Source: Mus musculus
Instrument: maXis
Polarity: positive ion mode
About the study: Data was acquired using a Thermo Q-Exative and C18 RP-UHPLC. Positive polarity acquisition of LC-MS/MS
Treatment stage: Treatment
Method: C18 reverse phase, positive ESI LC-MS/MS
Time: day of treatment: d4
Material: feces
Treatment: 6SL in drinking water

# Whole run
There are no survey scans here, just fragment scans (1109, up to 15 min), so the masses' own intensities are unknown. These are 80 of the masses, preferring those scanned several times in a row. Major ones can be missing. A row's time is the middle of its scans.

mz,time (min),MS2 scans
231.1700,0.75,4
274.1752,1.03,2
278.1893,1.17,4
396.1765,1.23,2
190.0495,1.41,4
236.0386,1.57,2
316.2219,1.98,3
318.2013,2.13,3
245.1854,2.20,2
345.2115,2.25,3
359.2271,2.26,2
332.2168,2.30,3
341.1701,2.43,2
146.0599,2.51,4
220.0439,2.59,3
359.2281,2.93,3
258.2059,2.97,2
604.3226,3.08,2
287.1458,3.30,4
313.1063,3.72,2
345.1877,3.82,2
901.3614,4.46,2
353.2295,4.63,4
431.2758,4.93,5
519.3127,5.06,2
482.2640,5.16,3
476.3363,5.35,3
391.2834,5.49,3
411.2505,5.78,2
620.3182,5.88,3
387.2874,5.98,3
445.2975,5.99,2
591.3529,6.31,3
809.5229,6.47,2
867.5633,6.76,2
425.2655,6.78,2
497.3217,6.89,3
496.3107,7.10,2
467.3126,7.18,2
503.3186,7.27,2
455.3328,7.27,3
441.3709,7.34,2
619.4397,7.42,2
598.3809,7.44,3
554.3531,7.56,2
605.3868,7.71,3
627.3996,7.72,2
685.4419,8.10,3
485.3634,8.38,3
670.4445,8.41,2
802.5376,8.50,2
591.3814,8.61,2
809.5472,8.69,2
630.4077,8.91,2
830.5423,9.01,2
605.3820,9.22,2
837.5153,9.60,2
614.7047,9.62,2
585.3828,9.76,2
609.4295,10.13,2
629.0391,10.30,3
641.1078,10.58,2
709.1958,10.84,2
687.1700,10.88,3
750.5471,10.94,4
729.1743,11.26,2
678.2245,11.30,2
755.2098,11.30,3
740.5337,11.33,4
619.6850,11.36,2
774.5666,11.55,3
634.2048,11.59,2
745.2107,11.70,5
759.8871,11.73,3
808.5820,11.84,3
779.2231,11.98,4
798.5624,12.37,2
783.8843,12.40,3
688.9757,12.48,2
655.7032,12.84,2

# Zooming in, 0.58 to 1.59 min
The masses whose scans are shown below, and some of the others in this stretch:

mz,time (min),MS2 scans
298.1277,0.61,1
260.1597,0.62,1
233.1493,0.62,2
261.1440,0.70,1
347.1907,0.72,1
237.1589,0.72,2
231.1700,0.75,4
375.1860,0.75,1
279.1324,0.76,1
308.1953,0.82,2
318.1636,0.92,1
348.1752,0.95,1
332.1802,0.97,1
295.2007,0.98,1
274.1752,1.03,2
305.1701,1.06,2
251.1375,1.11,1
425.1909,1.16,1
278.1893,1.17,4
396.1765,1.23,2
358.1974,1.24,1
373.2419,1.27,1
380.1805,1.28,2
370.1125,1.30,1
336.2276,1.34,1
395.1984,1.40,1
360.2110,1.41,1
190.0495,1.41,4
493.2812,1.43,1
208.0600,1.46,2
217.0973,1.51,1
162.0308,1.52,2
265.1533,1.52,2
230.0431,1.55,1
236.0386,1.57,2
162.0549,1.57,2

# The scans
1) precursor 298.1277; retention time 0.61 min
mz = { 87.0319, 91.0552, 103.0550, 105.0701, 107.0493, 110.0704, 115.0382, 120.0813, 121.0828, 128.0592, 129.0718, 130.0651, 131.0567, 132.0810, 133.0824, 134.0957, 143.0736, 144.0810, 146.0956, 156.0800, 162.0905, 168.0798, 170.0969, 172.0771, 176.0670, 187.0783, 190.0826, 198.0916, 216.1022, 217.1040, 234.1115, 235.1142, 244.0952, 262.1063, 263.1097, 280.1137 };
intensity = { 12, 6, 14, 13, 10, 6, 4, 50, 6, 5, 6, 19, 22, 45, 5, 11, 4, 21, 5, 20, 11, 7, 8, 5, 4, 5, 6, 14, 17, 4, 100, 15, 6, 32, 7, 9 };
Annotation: C14H20NO6+; most likely C14H19NO6 as [M+H]+. No structure assigned. Class: Carboxylic acids and derivatives.
Peak assignments:
  m/z 262.1063 C14H16NO4+
  m/z 244.0952 C14H14NO3+
  m/z 234.1115 C13H16NO3+
  m/z 216.1022 C13H14NO2+
  m/z 198.0916 C13H12NO+
  m/z 170.0969 C12H12N+
  m/z 168.0798 C12H10N+
  m/z 162.0905 C10H12NO+
  m/z 156.0800 C11H10N+
  m/z 146.0956 C10H12N+
  m/z 144.0810 C10H10N+
  m/z 134.0957 C9H12N+
  m/z 132.0810 C9H10N+
  m/z 130.0651 C9H8N+
  m/z 120.0813 C8H10N+
  m/z 115.0382 C5H7O3+
  m/z 107.0493 C7H7O+
  m/z 105.0701 C8H9+
  m/z 103.0550 C8H7+
  m/z 91.0552 C7H7+
Candidates for C14H19NO6 [M+H]+, with the chance of each:
  O=C(O)C(Cc1ccccc1)NCC1(O)OCC(O)C1O 0.28
  O=CC(NC(Cc1ccccc1)C(=O)O)C(O)C(O)CO (in silico) 0.05
  O=C(O)C(Cc1ccccc1)N=CC(O)C(O)C(O)CO (in silico) 0.03
  not listed 0.64

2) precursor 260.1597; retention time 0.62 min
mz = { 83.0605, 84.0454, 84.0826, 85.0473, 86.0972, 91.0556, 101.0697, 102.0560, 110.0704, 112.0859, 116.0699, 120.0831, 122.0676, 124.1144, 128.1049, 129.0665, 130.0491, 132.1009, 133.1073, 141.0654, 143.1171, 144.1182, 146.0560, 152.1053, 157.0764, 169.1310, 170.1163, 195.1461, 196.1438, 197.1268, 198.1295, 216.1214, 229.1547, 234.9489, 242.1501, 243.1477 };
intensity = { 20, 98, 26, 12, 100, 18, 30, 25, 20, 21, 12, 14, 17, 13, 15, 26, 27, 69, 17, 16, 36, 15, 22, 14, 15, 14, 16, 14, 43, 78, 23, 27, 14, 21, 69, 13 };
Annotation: C11H22N3O4+; most likely C11H21N3O4 as [M+H]+. No structure assigned. Class: Carboxylic acids and derivatives.
Peak assignments:
  m/z 242.1501 C11H20N3O3+
  m/z 216.1214 C10H18NO4+
  m/z 197.1268 C10H17N2O2+
  m/z 196.1438 C10H18N3O+
  m/z 170.1163 C9H16NO2+
  m/z 157.0764 C10H9N2+
  m/z 146.0560 C4H8N3O3+
  m/z 143.1171 C7H15N2O+
  m/z 141.0654 C6H9N2O2+
  m/z 132.1009 C6H14NO2+
  m/z 130.0491 C5H8NO3+
  m/z 129.0665 C5H9N2O2+
  m/z 116.0699 C5H10NO2+
  m/z 112.0859 C5H10N3+
  m/z 110.0704 C5H8N3+
  m/z 102.0560 C4H8NO2+
  m/z 101.0697 C4H9N2O+
  m/z 86.0972 C5H12N+
  m/z 84.0454 C4H6NO+
  m/z 83.0605 C4H7N2+
Candidates for C11H21N3O4 [M+H]+, with the chance of each:
  Gln-Leu, CC(C)CC(NC(=O)C(N)CCC(N)=O)C(=O)O 0.54
  Gln-Ile, CCC(C)C(NC(=O)C(N)CCC(N)=O)C(=O)O 0.05
  not listed 0.41

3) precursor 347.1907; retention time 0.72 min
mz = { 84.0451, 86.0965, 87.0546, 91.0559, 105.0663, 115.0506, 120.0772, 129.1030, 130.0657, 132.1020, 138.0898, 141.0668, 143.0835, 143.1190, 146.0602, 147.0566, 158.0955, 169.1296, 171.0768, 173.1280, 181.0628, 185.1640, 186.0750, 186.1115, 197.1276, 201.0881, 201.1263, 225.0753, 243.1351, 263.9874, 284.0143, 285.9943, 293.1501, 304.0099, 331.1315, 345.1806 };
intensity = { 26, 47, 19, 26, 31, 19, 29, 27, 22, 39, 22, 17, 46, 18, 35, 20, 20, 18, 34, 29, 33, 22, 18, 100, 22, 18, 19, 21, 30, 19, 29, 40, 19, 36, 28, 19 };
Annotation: Tentative composition C14H27N4O6+. This spectrum alone may not be enough to confirm it.
Peak assignments:
  m/z 243.1351 C11H19N2O4+
  m/z 225.0753 C11H13O5+
  m/z 201.0881 C8H13N2O4+
  m/z 197.1276 C10H17N2O2+
  m/z 186.1115 C9H16NO3+
  m/z 186.0750 C8H12NO4+
  m/z 185.1640 C10H21N2O+
  m/z 173.1280 C8H17N2O2+
  m/z 171.0768 C7H11N2O3+
  m/z 158.0955 C11H12N+
  m/z 146.0602 C9H8NO+
  m/z 143.1190 C7H15N2O+
  m/z 141.0668 C6H9N2O2+
  m/z 132.1020 C6H14NO2+
  m/z 130.0657 C9H8N+
  m/z 129.1030 C6H13N2O+
  m/z 120.0772 C3H10N3O2+
  m/z 115.0506 C4H7N2O2+
  m/z 105.0663 C3H9N2O2+
  m/z 87.0546 C3H7N2O+
  m/z 86.0965 C5H12N+
  m/z 84.0451 C4H6NO+

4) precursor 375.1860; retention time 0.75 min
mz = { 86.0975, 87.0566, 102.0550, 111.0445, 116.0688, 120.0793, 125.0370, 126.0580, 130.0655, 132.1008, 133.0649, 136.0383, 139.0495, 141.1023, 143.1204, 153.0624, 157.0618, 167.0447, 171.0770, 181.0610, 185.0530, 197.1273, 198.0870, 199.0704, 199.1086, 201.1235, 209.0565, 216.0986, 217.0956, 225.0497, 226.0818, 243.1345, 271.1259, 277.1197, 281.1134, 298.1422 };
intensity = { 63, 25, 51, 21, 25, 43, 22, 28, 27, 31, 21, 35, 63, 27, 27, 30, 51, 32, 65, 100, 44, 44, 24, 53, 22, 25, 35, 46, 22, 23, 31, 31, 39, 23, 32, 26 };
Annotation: Tentative composition C15H27N4O7+. This scan alone may not settle the call.
Peak assignments:
  m/z 281.1134 C13H17N2O5+
  m/z 277.1197 C14H17N2O4+
  m/z 271.1259 C7H19N4O7+
  m/z 243.1345 C11H19N2O4+
  m/z 226.0818 C9H12N3O4+
  m/z 217.0956 C12H13N2O2+
  m/z 216.0986 C8H14N3O4+
  m/z 201.1235 C9H17N2O3+
  m/z 199.1086 C9H15N2O3+
  m/z 199.0704 C8H11N2O4+
  m/z 198.0870 C8H12N3O3+
  m/z 197.1273 C10H17N2O2+
  m/z 181.0610 C8H9N2O3+
  m/z 171.0770 C7H11N2O3+
  m/z 167.0447 C7H7N2O3+
  m/z 157.0618 C6H9N2O3+
  m/z 141.1023 C7H13N2O+
  m/z 139.0495 C6H7N2O2+
  m/z 136.0383 C7H6NO2+
  m/z 133.0649 C9H9O+
  m/z 130.0655 C9H8N+
  m/z 111.0445 C6H7O2+
  m/z 102.0550 C4H8NO2+
  m/z 87.0566 C3H7N2O+
  m/z 86.0975 C5H12N+

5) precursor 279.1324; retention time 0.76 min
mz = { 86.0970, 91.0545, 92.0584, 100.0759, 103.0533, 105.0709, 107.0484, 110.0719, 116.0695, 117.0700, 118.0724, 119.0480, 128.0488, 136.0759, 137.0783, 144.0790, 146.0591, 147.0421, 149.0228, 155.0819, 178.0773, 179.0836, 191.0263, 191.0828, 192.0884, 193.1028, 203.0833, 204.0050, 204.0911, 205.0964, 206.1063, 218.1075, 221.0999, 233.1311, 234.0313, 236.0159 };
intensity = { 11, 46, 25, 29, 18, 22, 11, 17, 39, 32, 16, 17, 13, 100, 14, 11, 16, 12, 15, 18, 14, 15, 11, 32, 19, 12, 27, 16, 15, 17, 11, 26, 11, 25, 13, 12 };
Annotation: Tentatively tyrosyl-proline, NC(Cc1ccc(O)cc1)C(=O)N1CCCC1C(=O)O or a related isomer (C14H18N2O4, [M+H]+). Class: Carboxylic acids and derivatives. This scan alone may not settle the call.
Peak assignments:
  m/z 205.0964 C11H13N2O2+
  m/z 191.0828 C10H11N2O2+
  m/z 155.0819 C7H11N2O2+
  m/z 149.0228 C8H5O3+
  m/z 146.0591 C9H8NO+
  m/z 136.0759 C8H10NO+
  m/z 128.0488 C9H6N+
  m/z 119.0480 C8H7O+
  m/z 117.0700 C9H9+
  m/z 116.0695 C5H10NO2+
  m/z 107.0484 C7H7O+
  m/z 105.0709 C8H9+
  m/z 103.0533 C8H7+
  m/z 100.0759 C5H10NO+
  m/z 91.0545 C7H7+
  m/z 86.0970 C5H12N+

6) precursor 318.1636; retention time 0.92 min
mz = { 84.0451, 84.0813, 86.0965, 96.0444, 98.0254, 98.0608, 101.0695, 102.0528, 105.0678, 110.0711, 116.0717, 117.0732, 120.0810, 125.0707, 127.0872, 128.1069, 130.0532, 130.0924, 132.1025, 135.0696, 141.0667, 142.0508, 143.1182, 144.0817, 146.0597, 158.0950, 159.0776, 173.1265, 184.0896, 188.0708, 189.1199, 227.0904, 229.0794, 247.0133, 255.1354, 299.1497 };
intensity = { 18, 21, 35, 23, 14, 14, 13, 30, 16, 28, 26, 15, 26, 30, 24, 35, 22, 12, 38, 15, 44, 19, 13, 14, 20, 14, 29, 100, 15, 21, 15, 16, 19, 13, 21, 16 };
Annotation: Precursor loses C5H7NO3 to 189.1199. Fragments with one fitting formula: 144.0817 C10H10N+, 120.0810 C8H10N+, 116.0717 C5H10NO2+, 98.0608 C5H8NO+, 86.0965 C5H12N+, 84.0813 C5H10N+, 84.0451 C4H6NO+.

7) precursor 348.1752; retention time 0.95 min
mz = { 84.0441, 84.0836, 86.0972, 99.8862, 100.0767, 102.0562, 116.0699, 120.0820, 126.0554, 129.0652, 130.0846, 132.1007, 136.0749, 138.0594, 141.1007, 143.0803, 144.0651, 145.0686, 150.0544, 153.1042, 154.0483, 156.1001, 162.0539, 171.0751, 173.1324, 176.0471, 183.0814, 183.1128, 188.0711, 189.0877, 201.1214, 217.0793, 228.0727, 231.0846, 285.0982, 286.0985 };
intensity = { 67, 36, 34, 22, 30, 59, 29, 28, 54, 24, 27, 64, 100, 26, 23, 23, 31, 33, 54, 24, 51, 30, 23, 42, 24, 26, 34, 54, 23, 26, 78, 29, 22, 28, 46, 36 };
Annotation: Tentative composition C14H26N3O7+. This spectrum alone may not be enough to confirm it.
Peak assignments:
  m/z 189.0877 C7H13N2O4+
  m/z 188.0711 C11H10NO2+
  m/z 183.1128 C9H15N2O2+
  m/z 183.0814 C13H11O+
  m/z 173.1324 C13H17+
  m/z 171.0751 C7H11N2O3+
  m/z 162.0539 C9H8NO2+
  m/z 150.0544 C8H8NO2+
  m/z 144.0651 C6H10NO3+
  m/z 143.0803 C6H11N2O2+
  m/z 136.0749 C8H10NO+
  m/z 132.1007 C6H14NO2+
  m/z 129.0652 C5H9N2O2+
  m/z 126.0554 C6H8NO2+
  m/z 120.0820 C8H10N+
  m/z 116.0699 C5H10NO2+
  m/z 102.0562 C4H8NO2+
  m/z 100.0767 C5H10NO+
  m/z 86.0972 C5H12N+
  m/z 84.0441 C4H6NO+
Candidates for C14H25N3O7 [M+H]+, with the chance of each:
  Thr-Glu-Val, CC(C)C(NC(=O)C(CCC(=O)O)NC(=O)C(N)C(C)O)C(=O)O 0.21
  not listed 0.79

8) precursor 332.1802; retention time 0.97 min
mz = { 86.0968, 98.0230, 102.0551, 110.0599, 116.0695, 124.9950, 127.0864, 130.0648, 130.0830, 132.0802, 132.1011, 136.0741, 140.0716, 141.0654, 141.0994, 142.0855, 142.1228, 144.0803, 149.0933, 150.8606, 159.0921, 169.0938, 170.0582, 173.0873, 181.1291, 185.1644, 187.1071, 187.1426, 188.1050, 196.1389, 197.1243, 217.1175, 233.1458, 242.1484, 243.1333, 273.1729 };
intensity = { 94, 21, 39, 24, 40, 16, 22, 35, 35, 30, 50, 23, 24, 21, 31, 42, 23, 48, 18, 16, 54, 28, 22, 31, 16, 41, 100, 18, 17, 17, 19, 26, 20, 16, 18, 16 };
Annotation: C14H26N3O6+; most likely C14H25N3O6 as [M+H]+. No structure assigned. This scan alone may not settle the call.
Peak assignments:
  m/z 243.1333 C11H19N2O4+
  m/z 242.1484 C11H20N3O3+
  m/z 217.1175 C9H17N2O4+
  m/z 187.1426 C9H19N2O2+
  m/z 187.1071 C8H15N2O3+
  m/z 185.1644 C10H21N2O+
  m/z 159.0921 C10H11N2+
  m/z 149.0933 C5H13N2O3+
  m/z 144.0803 C10H10N+
  m/z 142.1228 C8H16NO+
  m/z 142.0855 C7H12NO2+
  m/z 141.0654 C6H9N2O2+
  m/z 140.0716 C7H10NO2+
  m/z 132.1011 C6H14NO2+
  m/z 132.0802 C9H10N+
  m/z 130.0648 C9H8N+
  m/z 127.0864 C6H11N2O+
  m/z 116.0695 C5H10NO2+
  m/z 110.0599 C6H8NO+
  m/z 102.0551 C4H8NO2+
  m/z 98.0230 C4H4NO2+
  m/z 86.0968 C5H12N+

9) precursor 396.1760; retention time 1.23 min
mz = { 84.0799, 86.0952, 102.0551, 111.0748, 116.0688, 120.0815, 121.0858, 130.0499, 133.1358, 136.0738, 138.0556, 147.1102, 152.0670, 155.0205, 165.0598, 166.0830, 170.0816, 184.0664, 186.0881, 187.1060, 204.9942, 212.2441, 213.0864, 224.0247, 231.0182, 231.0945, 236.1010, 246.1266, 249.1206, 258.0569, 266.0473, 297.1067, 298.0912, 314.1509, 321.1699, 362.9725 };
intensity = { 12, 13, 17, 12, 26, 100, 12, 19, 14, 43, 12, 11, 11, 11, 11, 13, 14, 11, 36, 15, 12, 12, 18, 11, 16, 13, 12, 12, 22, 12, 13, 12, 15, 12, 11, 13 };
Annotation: Fragments with one fitting formula: 138.0556 C7H8NO2+, 130.0499 C5H8NO3+, 120.0815 C8H10N+, 102.0551 C4H8NO2+, 86.0952 C5H12N+, 84.0799 C5H10N+.

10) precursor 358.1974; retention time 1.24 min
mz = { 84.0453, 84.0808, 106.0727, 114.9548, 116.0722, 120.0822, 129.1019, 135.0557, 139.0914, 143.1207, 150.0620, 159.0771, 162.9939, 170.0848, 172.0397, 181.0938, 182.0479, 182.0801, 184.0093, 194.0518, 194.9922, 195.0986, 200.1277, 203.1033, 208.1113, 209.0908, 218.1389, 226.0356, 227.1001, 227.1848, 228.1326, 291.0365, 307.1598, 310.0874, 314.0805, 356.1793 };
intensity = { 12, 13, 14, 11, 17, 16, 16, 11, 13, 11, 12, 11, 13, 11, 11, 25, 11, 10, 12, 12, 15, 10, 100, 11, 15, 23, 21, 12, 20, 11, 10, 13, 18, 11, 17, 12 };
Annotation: Fragments with one fitting formula: 84.0808 C5H10N+, 84.0453 C4H6NO+.

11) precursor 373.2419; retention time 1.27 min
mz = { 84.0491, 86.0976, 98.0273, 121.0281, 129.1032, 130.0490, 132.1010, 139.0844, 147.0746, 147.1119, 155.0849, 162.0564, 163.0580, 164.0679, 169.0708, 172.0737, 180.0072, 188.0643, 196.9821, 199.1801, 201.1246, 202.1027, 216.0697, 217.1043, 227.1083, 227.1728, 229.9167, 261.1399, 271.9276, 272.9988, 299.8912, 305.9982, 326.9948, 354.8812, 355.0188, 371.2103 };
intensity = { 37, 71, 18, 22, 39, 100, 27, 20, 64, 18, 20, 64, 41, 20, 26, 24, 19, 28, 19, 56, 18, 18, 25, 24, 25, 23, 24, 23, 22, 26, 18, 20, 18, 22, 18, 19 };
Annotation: Tentative composition C17H33N4O5+. This spectrum alone may not be enough to confirm it.

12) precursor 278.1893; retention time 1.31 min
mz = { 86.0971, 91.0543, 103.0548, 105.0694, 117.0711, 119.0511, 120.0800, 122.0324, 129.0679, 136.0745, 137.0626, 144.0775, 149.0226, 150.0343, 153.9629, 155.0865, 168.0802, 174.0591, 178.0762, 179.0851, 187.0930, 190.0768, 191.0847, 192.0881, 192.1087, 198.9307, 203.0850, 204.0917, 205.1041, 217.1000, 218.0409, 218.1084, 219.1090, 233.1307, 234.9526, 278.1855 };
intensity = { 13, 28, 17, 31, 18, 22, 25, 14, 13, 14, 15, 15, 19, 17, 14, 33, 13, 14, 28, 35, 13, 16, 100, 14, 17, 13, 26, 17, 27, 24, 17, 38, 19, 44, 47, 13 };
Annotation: Composition C20H24N+; not identified further.
Peak assignments:
  m/z 233.1307 C18H17+
  m/z 191.0847 C15H11+
  m/z 179.0851 C14H11+
  m/z 168.0802 C12H10N+
  m/z 155.0865 C12H11+
  m/z 120.0800 C8H10N+
  m/z 117.0711 C9H9+
  m/z 105.0694 C8H9+
  m/z 103.0548 C8H7+
  m/z 91.0543 C7H7+
  m/z 86.0971 C5H12N+

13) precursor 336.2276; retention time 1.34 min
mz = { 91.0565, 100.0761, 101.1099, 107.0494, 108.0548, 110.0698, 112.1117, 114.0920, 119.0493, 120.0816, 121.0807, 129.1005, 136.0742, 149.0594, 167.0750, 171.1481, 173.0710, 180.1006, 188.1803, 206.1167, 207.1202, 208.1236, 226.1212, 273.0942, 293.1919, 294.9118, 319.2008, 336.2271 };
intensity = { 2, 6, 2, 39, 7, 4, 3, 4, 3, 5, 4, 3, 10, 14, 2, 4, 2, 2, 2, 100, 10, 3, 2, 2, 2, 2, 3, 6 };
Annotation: C18H30N3O3+; most likely C18H29N3O3 as [M+H]+. No structure assigned. Class: Phenols.
Peak assignments:
  m/z 336.2271 precursor
  m/z 206.1167 C12H16NO2+
  m/z 149.0594 C9H9O2+
  m/z 120.0816 C8H10N+
  m/z 107.0494 C7H7O+
  m/z 100.0761 C5H10NO+
Candidates for C18H29N3O3 [M+H]+, with the chance of each:
  CC(=O)NCCCCNCCCNC(=O)CCc1ccc(O)cc1 (in silico) 0.22
  not listed 0.78

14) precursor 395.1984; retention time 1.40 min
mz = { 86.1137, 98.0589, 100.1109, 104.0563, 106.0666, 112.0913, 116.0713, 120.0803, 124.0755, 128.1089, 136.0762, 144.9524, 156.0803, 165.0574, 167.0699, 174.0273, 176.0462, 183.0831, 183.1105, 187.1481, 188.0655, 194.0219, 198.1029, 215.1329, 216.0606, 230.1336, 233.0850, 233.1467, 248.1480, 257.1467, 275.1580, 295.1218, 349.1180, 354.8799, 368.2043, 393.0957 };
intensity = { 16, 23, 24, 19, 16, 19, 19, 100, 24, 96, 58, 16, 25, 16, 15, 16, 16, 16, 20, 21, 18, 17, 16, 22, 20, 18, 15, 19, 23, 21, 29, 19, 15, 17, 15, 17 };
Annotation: Precursor loses C6H10O5 to 233.1467, C6H12O6 to 215.1329. Fragments with one fitting formula: 116.0713 C5H10NO2+, 100.1109 C6H14N+.

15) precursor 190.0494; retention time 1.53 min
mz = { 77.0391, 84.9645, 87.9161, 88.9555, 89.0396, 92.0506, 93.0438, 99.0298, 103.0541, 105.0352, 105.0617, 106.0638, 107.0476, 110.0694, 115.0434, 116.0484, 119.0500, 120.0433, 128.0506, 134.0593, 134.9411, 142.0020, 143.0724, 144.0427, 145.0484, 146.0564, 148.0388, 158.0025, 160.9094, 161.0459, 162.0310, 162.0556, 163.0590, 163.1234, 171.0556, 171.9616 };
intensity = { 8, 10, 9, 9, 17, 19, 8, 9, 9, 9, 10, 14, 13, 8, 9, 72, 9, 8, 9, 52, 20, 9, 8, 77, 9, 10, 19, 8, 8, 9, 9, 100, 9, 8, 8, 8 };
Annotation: Composition C10H8NO3+; not identified further.
Peak assignments:
  m/z 162.0556 C9H8NO2+
  m/z 148.0388 C8H6NO2+
  m/z 134.0593 C8H8NO+
  m/z 128.0506 C9H6N+
  m/z 120.0433 C7H6NO+
  m/z 119.0500 C8H7O+
  m/z 116.0484 C8H6N+
  m/z 106.0638 C7H8N+
  m/z 103.0541 C8H7+
  m/z 92.0506 C6H6N+
  m/z 89.0396 C7H5+
  m/z 77.0391 C6H5+

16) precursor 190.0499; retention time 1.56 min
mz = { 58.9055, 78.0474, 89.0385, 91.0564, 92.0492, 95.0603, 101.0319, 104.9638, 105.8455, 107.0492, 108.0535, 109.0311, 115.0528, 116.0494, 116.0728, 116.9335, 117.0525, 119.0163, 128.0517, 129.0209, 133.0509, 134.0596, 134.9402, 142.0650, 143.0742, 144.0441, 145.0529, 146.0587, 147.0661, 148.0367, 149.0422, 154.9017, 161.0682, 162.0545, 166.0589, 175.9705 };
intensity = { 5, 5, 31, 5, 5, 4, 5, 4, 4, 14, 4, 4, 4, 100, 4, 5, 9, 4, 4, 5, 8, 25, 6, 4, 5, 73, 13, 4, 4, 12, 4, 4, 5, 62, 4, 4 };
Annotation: Composition C10H8NO3+; not identified further.
Peak assignments:
  m/z 162.0545 C9H8NO2+
  m/z 144.0441 C9H6NO+
  m/z 134.0596 C8H8NO+
  m/z 116.0494 C8H6N+
  m/z 115.0528 C9H7+
  m/z 107.0492 C7H7O+
  m/z 92.0492 C6H6N+
  m/z 89.0385 C7H5+

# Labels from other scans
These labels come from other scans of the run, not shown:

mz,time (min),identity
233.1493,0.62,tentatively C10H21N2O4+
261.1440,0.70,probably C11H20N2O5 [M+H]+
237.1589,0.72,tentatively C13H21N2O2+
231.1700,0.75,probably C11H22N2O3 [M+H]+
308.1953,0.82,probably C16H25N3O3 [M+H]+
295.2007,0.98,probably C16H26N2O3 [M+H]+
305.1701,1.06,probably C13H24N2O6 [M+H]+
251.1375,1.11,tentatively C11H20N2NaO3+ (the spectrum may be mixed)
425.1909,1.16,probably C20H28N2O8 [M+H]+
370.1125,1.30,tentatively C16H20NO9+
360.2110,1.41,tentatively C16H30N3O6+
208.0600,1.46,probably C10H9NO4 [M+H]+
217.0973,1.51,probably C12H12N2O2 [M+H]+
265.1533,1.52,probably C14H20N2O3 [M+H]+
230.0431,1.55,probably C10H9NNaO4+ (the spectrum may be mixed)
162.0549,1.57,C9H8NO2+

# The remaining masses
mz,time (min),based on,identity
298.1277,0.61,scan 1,probably C14H19NO6 [M+H]+
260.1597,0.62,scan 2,probably C11H21N3O4 [M+H]+
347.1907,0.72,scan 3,tentatively C14H27N4O6+
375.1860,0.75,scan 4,tentatively C15H27N4O7+
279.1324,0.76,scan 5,"tentatively tyrosyl-proline or an isomer, C14H18N2O4 [M+H]+"
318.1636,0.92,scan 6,not assigned
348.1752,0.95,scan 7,tentatively C14H26N3O7+
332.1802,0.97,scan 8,probably C14H25N3O6 [M+H]+
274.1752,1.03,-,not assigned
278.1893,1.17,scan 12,C20H24N+
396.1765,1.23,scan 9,not assigned
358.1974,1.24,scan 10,not assigned
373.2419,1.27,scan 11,tentatively C17H33N4O5+
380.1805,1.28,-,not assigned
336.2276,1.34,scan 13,probably C18H29N3O3 [M+H]+
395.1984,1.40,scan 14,not assigned
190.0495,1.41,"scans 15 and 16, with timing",probably [M+H-H2O]+ of the molecule that gives 208.0600 (C10H9NO4)
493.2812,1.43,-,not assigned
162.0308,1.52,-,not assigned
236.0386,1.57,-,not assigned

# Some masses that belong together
- At 1.46 min, 2 masses probably come from one molecule, C10H9NO4: 208.0600 [M+H]+ and 190.0495 [M+H-H2O]+.